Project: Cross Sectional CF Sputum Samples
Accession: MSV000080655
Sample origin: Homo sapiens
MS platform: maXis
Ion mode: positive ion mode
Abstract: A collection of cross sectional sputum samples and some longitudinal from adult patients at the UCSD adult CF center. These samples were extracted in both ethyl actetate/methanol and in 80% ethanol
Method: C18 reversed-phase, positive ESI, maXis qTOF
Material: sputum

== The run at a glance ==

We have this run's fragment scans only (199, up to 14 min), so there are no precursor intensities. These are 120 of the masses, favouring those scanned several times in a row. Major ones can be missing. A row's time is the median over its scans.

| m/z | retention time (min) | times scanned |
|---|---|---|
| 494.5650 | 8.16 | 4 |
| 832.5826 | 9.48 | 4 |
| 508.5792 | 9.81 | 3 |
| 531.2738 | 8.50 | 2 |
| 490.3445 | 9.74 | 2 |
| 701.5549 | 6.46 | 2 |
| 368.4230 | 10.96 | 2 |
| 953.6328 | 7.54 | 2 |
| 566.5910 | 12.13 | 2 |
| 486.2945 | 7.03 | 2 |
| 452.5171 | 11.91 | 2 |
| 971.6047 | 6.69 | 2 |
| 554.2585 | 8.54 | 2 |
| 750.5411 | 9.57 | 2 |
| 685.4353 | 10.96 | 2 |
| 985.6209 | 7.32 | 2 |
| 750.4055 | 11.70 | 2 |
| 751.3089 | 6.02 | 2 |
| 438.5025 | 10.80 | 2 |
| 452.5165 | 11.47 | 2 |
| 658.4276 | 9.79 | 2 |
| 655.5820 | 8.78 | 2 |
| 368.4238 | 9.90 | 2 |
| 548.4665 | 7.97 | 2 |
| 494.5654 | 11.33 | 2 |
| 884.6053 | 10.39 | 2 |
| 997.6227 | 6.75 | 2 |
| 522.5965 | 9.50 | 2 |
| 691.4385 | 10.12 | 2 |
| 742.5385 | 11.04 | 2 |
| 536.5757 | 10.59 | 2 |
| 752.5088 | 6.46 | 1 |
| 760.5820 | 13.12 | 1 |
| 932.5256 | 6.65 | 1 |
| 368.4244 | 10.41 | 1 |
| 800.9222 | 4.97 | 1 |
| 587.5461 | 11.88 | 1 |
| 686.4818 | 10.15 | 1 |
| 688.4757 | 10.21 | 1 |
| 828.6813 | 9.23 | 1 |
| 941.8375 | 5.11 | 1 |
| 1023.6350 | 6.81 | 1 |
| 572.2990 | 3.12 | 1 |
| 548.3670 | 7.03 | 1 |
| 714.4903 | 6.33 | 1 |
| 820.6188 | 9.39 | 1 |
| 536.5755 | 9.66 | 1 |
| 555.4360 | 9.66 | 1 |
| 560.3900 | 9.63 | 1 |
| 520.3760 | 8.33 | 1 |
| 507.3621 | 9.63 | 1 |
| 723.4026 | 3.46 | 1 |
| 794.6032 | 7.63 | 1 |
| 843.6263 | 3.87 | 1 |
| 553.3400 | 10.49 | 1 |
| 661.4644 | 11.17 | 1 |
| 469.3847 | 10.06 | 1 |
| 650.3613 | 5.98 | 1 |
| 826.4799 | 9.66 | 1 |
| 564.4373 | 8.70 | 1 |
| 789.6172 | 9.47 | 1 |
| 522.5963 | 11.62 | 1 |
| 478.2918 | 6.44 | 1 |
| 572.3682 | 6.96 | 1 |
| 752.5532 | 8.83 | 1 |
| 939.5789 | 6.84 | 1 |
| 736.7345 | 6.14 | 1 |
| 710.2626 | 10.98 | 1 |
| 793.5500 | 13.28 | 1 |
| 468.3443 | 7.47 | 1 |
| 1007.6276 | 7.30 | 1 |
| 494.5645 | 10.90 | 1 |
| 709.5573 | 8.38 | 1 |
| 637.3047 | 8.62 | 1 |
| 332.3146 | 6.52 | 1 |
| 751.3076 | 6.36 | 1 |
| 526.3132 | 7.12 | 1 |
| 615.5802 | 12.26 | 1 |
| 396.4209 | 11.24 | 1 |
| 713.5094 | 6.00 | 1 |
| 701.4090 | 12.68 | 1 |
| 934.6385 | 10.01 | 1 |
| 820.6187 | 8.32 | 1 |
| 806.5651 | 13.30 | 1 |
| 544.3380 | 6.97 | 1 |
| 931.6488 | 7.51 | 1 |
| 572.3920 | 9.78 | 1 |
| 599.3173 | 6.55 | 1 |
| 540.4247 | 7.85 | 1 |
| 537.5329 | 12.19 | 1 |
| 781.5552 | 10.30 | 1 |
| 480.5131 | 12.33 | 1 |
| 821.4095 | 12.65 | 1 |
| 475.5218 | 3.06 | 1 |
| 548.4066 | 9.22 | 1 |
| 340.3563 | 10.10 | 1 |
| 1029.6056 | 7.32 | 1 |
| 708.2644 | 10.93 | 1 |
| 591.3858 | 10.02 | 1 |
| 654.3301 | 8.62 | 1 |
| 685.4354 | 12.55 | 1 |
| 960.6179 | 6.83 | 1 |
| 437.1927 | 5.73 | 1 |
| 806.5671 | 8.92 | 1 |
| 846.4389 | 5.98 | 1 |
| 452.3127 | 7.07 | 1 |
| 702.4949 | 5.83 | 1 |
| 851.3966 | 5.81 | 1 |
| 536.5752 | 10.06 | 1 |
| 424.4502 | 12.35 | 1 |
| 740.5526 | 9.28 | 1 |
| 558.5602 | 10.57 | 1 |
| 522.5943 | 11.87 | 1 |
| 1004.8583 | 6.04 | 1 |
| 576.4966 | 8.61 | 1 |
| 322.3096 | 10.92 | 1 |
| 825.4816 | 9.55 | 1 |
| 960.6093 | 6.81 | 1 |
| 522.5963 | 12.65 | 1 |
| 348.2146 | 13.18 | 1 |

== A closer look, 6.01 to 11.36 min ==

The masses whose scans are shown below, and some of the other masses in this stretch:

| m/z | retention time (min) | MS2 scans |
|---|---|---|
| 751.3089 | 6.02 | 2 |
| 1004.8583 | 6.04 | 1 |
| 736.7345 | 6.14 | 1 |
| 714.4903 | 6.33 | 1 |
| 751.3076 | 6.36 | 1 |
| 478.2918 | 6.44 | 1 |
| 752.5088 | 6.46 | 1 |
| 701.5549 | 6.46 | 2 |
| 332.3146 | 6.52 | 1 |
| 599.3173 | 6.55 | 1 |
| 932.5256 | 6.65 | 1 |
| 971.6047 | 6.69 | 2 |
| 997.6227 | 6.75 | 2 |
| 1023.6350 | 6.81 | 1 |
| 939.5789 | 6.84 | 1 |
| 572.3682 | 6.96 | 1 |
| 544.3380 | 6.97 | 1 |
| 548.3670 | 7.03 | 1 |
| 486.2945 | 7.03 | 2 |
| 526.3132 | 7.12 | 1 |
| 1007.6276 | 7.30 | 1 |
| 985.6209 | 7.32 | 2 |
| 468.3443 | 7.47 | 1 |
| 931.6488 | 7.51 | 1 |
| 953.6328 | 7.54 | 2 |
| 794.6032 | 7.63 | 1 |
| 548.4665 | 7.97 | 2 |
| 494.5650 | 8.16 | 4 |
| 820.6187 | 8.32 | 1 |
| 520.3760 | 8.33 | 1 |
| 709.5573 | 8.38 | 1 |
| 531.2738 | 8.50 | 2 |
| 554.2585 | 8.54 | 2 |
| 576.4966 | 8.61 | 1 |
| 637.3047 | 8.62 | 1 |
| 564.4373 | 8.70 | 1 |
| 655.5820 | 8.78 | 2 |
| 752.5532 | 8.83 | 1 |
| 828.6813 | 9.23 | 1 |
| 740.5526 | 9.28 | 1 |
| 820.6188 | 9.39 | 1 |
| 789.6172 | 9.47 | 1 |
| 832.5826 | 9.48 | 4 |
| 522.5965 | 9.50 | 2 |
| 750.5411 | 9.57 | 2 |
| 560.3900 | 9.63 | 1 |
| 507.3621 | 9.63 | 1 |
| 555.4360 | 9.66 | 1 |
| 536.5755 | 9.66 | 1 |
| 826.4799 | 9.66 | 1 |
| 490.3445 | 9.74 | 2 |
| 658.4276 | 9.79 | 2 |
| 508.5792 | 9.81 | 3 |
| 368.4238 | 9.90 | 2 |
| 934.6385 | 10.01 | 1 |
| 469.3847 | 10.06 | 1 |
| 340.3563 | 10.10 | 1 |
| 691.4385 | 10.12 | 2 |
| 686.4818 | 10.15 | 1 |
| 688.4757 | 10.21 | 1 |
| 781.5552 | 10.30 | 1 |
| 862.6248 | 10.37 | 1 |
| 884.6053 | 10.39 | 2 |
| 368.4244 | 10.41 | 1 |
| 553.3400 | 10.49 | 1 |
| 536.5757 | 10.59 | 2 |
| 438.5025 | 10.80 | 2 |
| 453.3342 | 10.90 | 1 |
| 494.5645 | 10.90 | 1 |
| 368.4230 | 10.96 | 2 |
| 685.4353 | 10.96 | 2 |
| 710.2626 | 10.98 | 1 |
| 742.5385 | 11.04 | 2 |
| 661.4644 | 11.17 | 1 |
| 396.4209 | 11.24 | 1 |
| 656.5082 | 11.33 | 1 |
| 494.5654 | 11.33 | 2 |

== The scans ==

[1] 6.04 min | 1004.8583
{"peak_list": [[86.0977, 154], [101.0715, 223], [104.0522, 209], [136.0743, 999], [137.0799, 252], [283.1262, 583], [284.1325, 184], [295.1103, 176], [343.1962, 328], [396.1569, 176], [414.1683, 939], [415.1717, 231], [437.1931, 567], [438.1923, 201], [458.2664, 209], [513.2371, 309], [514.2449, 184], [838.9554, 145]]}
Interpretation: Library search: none. No formula scored well. Small ions: 101.0715 C4H9N2O+.

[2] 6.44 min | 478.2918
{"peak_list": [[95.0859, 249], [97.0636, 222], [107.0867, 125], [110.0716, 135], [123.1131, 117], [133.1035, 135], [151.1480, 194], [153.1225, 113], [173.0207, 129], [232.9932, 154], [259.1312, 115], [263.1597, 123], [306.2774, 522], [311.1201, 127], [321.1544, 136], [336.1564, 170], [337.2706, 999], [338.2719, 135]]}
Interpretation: Level 3: LPE 18:2 | C23H44NO7P | [M+H]+.
Peak formulas, by exact mass:
95.0859 C7H11+
97.0636 C6H9O+
151.1480 C11H19+
173.0207 C3H10O6P+
306.2774 C20H36NO+
336.1564 C14H27NO6P+

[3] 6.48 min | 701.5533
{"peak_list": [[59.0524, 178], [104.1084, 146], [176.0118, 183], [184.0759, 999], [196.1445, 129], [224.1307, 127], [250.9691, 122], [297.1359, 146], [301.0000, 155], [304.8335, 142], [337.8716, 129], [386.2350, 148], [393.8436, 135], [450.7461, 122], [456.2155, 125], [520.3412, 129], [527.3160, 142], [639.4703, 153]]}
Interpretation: Tentative composition C39H78N2O6P+. A better scan would help confirm this.

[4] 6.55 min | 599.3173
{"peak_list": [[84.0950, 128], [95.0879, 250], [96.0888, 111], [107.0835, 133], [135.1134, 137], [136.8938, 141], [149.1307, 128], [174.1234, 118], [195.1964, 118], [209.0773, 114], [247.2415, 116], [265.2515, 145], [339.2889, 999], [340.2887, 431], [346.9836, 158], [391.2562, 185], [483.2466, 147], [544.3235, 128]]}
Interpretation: Probably LPI 18:1, C27H51O12P, as [M+H]+.

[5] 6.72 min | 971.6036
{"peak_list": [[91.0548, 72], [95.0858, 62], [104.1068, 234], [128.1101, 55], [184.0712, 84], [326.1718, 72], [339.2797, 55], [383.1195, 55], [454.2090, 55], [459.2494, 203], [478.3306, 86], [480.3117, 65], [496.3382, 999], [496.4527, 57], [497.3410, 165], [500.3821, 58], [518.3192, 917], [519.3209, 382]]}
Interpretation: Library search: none. No formula scored well. Small ions: 104.1068 C5H14NO+, 95.0858 C7H11+, 91.0548 C7H7+. Possible markers: 104.1068 (choline).

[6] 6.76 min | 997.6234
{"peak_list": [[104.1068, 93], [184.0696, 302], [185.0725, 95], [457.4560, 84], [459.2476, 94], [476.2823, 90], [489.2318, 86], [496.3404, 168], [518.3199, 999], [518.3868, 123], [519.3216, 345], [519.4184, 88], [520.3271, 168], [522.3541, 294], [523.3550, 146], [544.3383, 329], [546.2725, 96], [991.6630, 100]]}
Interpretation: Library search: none. No formula scored well. Small ions: 104.1068 C5H14NO+.

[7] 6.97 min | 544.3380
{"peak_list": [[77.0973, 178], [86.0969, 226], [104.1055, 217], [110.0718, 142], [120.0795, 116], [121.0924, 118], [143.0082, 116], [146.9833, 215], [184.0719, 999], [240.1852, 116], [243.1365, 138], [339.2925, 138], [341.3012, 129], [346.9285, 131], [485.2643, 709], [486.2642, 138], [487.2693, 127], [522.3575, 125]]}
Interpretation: Tentative composition C26H52NNaO7P+. (p = 0.58). Class: Glycerophospholipids.
Peak formulas, by exact mass:
86.0969 C5H12N+
146.9833 C4H4O4P+
339.2925 C24H37N+•
485.2643 C23H43NaO7P+

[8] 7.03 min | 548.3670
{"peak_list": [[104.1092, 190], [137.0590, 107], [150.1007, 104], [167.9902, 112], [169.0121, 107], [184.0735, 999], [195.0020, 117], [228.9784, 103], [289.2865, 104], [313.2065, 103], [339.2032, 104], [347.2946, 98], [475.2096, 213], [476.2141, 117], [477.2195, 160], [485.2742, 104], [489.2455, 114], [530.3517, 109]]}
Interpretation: Tentative composition C28H55NO7P+. A better scan would help confirm this.

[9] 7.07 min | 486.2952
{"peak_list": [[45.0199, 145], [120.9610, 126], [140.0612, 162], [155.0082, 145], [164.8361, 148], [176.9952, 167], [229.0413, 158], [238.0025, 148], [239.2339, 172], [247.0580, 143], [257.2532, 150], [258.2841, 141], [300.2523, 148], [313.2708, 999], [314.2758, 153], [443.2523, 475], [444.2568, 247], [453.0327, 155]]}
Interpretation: Tentative composition C23H46NNaO6P+. A better scan would help confirm this.

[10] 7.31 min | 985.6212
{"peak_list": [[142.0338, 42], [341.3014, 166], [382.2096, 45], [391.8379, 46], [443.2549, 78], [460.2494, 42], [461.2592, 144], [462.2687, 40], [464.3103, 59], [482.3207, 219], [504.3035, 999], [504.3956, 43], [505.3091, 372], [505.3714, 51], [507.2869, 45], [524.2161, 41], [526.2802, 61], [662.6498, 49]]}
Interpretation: Tentative composition C46H96N2NaO14P2+. (p = 0.78).
Peak formulas, by exact mass:
142.0338 C2H8NO6+

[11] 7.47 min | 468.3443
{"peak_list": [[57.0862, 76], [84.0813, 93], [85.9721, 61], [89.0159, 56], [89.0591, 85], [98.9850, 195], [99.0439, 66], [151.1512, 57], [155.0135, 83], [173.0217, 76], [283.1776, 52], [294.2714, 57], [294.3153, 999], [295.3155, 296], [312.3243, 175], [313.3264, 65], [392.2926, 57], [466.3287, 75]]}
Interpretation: Ion formula C23H51NO6P+; adduct and structure open. (p = 0.95).
Peak formulas, by exact mass:
84.0813 C5H10N+
98.9850 H4O4P+
99.0439 C5H7O2+
173.0217 C3H10O6P+
294.3153 C20H40N+
312.3243 C20H42NO+
392.2926 C20H43NO4P+

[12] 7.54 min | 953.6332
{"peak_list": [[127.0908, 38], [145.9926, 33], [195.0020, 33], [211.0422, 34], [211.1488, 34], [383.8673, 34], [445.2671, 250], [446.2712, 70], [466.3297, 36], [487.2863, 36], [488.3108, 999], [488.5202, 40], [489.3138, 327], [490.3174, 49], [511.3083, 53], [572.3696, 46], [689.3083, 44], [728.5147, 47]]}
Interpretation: Tentatively the lipid LPE O-18:1 (C23H48NO6P, [2M+Na]+). Another ion of the same compound would help confirm this. (p = 0.57).
Peak formulas, by exact mass:
572.3696 C28H56NNaO7P+

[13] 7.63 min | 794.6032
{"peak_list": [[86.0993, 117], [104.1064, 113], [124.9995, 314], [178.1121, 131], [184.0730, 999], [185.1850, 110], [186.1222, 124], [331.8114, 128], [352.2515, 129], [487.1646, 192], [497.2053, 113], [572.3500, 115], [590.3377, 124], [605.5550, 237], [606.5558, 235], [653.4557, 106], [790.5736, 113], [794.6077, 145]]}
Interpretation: Level 3: PC O-38:5 | C46H84NO7P | [M+H]+.
Peak formulas, by exact mass:
104.1064 C5H14NO+
124.9995 C2H6O4P+
184.0730 C5H15NO4P+
605.5550 C42H71NO+•
606.5558 C35H77NO4P+
653.4557 C37H66O7P+
794.6077 C46H85NO7P+ precursor

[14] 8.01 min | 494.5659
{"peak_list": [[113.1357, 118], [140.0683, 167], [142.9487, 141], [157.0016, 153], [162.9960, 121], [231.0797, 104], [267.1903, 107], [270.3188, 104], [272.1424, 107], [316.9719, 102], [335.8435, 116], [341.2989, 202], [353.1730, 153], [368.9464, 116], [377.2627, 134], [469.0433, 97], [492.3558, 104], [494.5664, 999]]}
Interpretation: Tentative composition C34H72N+. A better scan would help confirm this. Some main peaks are unassigned, so the spectrum may be mixed.

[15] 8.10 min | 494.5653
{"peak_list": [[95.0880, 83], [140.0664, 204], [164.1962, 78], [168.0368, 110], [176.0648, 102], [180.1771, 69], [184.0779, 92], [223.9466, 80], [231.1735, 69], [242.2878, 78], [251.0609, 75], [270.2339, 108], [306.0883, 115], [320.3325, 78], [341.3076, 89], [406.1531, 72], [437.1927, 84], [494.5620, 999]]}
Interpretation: Tentative composition C34H72N+.

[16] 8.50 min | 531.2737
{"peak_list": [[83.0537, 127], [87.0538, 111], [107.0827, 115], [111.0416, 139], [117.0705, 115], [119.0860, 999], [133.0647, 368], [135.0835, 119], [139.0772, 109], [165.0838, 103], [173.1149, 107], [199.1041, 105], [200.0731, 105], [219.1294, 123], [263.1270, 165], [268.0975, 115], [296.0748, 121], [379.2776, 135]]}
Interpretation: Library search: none. No formula scored well. Small ions: 119.0860 C9H11+, 117.0705 C9H9+.

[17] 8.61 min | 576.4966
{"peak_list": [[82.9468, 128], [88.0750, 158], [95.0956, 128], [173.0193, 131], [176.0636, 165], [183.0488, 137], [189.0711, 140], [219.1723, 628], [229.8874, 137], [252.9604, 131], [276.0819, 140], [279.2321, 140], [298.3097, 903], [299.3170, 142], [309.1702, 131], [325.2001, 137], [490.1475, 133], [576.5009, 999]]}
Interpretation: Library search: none. No formula scored well. Small ions: 88.0750 C4H10NO+.

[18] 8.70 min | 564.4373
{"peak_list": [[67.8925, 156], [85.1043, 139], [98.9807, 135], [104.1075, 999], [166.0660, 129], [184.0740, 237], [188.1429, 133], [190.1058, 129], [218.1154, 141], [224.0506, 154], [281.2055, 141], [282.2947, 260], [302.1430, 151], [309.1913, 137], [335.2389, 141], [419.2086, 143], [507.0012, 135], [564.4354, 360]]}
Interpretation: Tentative composition C30H63NO6P+.

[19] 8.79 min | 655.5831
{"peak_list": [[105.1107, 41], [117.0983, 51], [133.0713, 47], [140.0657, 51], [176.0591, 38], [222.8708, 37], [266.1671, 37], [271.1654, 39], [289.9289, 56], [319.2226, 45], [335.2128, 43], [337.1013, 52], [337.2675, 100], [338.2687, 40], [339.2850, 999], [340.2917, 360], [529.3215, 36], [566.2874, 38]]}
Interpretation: Tentative composition C38H80NaO6+. A better scan would help confirm this. (p = 0.89).
Peak formulas, by exact mass:
339.2850 C19H40NaO3+

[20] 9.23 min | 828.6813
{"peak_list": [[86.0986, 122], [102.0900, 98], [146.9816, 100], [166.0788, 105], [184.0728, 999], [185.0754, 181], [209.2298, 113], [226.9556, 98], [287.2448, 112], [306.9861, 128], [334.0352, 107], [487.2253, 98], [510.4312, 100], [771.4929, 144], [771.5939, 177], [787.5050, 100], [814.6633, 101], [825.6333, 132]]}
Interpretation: C48H95NO7P+; most likely C48H94NO7P as [M+H]+. No structure assigned. (p = 0.74).
Peak formulas, by exact mass:
184.0728 C5H15NO4P+
510.4312 C27H61NO5P+
814.6633 C47H93NO7P+

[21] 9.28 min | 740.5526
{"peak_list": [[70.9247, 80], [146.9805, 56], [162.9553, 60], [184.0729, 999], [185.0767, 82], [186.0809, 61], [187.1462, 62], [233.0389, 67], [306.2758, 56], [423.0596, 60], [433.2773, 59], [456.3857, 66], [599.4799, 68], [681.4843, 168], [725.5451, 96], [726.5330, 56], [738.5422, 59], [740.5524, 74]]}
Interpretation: Tentative composition C40H80NNaO7P+. Another ion of the same compound would help confirm this. (p = 0.86).
Peak formulas, by exact mass:
306.2758 C18H37NNaO+
681.4843 C37H71NaO7P+
740.5524 C40H80NNaO7P+ precursor

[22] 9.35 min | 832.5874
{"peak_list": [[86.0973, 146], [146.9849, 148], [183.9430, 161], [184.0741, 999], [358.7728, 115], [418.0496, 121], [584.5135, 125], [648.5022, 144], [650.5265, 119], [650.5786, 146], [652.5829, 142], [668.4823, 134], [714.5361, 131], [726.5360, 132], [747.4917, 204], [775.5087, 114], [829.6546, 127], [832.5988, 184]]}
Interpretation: Tentative composition C48H83NO8P+. (p = 0.57).
Peak formulas, by exact mass:
86.0973 C5H12N+
146.9849 C4H4O4P+
184.0741 C5H15NO4P+
584.5135 C35H71NO3P+
668.4823 C41H67NO4P+
726.5360 C45H75O5P+•
747.4917 C43H72O8P+

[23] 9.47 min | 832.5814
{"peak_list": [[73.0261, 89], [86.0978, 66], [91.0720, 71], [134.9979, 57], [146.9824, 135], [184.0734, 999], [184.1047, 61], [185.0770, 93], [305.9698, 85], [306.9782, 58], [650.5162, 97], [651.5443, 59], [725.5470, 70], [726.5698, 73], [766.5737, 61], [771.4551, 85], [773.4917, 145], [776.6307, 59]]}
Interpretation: C48H83NO8P+; most likely C48H82NO8P as [M+H]+. No structure assigned. (p = 0.81). Class: Glycerophospholipids.
Peak formulas, by exact mass:
184.0734 C5H15NO4P+
651.5443 C40H76O4P+
725.5470 C42H78O7P+
766.5737 C44H81NO7P+

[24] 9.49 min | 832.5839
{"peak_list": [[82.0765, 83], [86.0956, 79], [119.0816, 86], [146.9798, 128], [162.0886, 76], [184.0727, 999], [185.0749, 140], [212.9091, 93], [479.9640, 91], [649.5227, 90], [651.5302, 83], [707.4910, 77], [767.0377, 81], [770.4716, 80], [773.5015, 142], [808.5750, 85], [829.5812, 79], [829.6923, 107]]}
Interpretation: Probably PC 40:7, C48H82NO8P, as [M+H]+. (p = 0.89).
Peak formulas, by exact mass:
86.0956 C5H12N+
184.0727 C5H15NO4P+

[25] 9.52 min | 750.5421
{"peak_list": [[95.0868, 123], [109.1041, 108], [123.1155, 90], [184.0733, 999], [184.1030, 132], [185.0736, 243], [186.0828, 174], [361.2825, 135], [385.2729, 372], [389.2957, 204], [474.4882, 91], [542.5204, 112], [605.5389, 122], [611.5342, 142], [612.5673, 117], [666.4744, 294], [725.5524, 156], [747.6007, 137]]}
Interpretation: Tentative composition C43H77NO7P+. (p = 0.74). Class: Glycerophospholipids.
Peak formulas, by exact mass:
184.0733 C5H15NO4P+
666.4744 C42H67O4P+•

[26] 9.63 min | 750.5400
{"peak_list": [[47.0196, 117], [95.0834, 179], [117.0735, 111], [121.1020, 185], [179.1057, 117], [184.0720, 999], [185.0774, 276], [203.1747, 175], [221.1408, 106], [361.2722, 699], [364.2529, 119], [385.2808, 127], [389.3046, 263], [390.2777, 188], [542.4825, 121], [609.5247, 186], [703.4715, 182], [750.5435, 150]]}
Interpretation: Ion formula C43H77NO7P+; adduct and structure open. (p = 0.96).
Peak formulas, by exact mass:
121.1020 C9H13+
179.1057 C11H15O2+
184.0720 C5H15NO4P+
361.2722 C23H37O3+
389.3046 C25H41O3+
609.5247 C41H69O3+
750.5435 C43H77NO7P+ precursor

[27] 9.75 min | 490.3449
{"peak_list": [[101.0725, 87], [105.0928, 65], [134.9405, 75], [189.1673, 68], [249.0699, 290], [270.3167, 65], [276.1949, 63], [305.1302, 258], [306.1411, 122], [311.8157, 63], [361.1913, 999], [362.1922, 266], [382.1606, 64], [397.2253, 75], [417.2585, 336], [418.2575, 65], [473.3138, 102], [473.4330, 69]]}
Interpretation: Tentative composition C31H44N3O2+. A better scan would help confirm this. (p = 0.77).
Peak formulas, by exact mass:
276.1949 C17H26NO2+
305.1302 C19H17N2O2+
361.1913 C23H25N2O2+
473.3138 C31H41N2O2+

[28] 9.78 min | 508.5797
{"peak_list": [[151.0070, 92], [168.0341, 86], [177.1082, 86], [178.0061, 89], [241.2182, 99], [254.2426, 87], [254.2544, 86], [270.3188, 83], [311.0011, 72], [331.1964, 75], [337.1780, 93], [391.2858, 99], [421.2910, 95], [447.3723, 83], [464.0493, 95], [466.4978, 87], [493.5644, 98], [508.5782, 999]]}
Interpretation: Tentative composition C35H74N+. A better scan would help confirm this.

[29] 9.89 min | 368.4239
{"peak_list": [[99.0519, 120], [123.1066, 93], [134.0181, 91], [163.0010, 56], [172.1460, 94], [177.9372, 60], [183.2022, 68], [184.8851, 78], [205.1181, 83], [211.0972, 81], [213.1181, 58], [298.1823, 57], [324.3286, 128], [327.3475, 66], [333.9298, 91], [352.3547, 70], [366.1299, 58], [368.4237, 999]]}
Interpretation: Tentative composition C25H54N+. A better scan would help confirm this.

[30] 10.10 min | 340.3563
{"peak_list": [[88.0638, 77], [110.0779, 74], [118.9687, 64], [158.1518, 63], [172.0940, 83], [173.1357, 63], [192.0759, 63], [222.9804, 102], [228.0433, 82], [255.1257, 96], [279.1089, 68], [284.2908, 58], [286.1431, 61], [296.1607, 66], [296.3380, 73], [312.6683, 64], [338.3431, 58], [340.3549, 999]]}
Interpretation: Tentative composition C22H46NO+. This spectrum alone may not be enough to confirm it.

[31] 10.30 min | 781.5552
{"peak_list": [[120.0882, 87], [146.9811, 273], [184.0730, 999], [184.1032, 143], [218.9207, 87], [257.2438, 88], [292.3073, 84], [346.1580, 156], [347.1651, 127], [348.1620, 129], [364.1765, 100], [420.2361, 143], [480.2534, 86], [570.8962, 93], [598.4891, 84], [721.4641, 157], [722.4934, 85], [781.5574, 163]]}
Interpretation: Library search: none. No formula scored well.

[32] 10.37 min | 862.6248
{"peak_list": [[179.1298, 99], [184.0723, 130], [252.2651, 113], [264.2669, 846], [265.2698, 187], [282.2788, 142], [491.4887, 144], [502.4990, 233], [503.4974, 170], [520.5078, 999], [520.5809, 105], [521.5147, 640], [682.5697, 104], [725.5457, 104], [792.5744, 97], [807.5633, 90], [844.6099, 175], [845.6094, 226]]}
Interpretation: C46H87NO13, [M+H]+: Hex2Cer 18:1;O2/16:0 or an isomer (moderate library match). Compound class: dihexosylceramide.
Peak formulas, by exact mass:
264.2669 C18H34N+
282.2788 C18H36NO+
502.4990 C34H64NO+
520.5078 C34H66NO2+

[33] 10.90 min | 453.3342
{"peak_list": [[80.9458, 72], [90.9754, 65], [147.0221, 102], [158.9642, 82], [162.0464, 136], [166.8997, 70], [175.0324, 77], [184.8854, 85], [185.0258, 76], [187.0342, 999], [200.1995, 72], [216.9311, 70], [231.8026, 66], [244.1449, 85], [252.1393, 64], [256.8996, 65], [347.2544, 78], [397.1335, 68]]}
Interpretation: Tentative composition C30H45O3+. Some main peaks are unassigned, so the spectrum may be mixed.

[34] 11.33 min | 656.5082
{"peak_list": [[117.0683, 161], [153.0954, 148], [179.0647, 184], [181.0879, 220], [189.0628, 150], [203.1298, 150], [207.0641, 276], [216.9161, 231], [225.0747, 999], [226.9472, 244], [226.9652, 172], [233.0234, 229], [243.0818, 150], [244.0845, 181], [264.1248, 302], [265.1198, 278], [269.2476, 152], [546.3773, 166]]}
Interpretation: Tentative composition C37H70NO8+. This spectrum alone may not be enough to confirm it.

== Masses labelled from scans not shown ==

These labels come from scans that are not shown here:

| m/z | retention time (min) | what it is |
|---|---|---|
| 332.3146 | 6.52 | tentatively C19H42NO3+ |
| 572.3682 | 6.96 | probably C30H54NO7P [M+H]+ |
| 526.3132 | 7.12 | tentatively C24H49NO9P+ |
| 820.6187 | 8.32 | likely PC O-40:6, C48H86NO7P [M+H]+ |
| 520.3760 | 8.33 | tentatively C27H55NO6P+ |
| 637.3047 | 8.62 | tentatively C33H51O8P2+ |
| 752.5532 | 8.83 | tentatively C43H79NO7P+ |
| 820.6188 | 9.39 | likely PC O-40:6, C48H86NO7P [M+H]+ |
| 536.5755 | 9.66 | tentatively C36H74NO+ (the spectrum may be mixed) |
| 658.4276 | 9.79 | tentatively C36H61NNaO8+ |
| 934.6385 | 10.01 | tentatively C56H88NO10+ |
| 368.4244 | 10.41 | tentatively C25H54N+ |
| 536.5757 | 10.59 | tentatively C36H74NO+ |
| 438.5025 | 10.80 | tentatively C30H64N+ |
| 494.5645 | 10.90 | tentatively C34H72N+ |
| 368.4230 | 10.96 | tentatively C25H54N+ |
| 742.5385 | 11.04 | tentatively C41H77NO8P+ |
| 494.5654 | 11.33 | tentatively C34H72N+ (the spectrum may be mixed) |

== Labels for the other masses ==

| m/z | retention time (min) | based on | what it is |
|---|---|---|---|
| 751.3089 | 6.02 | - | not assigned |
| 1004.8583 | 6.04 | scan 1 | not assigned |
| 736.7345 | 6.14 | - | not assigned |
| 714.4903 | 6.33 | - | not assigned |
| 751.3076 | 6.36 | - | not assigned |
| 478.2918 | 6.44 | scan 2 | LPE 18:2, C23H44NO7P [M+H]+ |
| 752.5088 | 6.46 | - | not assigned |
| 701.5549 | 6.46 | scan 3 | tentatively C39H78N2O6P+ |
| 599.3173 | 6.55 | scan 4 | likely LPI 18:1, C27H51O12P [M+H]+ |
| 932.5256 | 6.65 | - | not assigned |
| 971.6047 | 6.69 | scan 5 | not assigned |
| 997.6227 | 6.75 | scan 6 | not assigned |
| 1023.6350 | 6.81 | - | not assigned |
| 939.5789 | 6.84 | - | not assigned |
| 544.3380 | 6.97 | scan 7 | tentatively C26H52NNaO7P+ |
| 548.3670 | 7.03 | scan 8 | tentatively C28H55NO7P+ |
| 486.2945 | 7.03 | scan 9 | tentatively C23H46NNaO6P+ |
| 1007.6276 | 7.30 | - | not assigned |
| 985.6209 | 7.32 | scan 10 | tentatively C46H96N2NaO14P2+ |
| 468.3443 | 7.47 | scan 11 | C23H51NO6P+ |
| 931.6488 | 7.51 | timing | probably [2M+H]+ of the molecule that gives 953.6328 (tentatively LPE O-18:1) |
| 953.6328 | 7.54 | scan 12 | tentatively LPE O-18:1, C23H48NO6P [2M+Na]+ |
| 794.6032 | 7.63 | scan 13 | PC O-38:5, C46H84NO7P [M+H]+ |
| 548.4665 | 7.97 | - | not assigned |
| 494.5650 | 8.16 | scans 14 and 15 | tentatively C34H72N+ (the spectrum may be mixed) |
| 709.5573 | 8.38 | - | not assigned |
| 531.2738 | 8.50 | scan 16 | not assigned |
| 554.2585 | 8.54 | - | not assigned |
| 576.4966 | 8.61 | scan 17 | not assigned |
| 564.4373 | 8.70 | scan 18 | tentatively C30H63NO6P+ |
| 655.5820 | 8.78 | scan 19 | tentatively C38H80NaO6+ |
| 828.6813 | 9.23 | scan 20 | probably C48H94NO7P [M+H]+ |
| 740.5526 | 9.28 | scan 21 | tentatively C40H80NNaO7P+ |
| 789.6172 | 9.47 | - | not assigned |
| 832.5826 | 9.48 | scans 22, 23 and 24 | likely PC 40:7, C48H82NO8P [M+H]+ |
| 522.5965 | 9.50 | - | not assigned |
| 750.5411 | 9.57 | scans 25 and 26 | tentatively C43H77NO7P+ |
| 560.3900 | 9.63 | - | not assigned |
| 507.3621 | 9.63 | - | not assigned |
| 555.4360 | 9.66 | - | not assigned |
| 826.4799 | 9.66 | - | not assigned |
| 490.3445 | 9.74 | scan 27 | tentatively C31H44N3O2+ |
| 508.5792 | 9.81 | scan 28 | tentatively C35H74N+ |
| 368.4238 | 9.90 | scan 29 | tentatively C25H54N+ |
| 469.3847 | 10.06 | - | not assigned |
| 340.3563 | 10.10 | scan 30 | tentatively C22H46NO+ |
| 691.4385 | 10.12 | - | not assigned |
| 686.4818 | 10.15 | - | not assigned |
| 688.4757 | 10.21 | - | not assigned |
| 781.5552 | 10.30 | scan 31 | not assigned |
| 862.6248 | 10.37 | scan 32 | tentatively Hex2Cer 18:1;O2/16:0 or an isomer, C46H87NO13 [M+H]+ |
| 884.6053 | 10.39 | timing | probably [M+Na]+ of the molecule that gives 862.6248 (tentatively Hex2Cer 18:1;O2/16:0 or an isomer) |
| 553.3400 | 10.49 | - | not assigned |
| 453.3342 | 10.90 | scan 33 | tentatively C30H45O3+ (the spectrum may be mixed) |
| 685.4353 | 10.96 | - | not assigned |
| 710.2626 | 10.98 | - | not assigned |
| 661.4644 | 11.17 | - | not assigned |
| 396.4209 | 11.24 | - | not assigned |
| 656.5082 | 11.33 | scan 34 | tentatively C37H70NO8+ |

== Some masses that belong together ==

- At 7.54 min, 2 masses probably come from one molecule, tentatively LPE O-18:1 (C23H48NO6P): 953.6328 [2M+Na]+ and 931.6488 [2M+H]+.
- At 10.37 min, 2 masses probably come from one molecule, tentatively Hex2Cer 18:1;O2/16:0 or an isomer (C46H87NO13): 862.6248 [M+H]+ and 884.6053 [M+Na]+.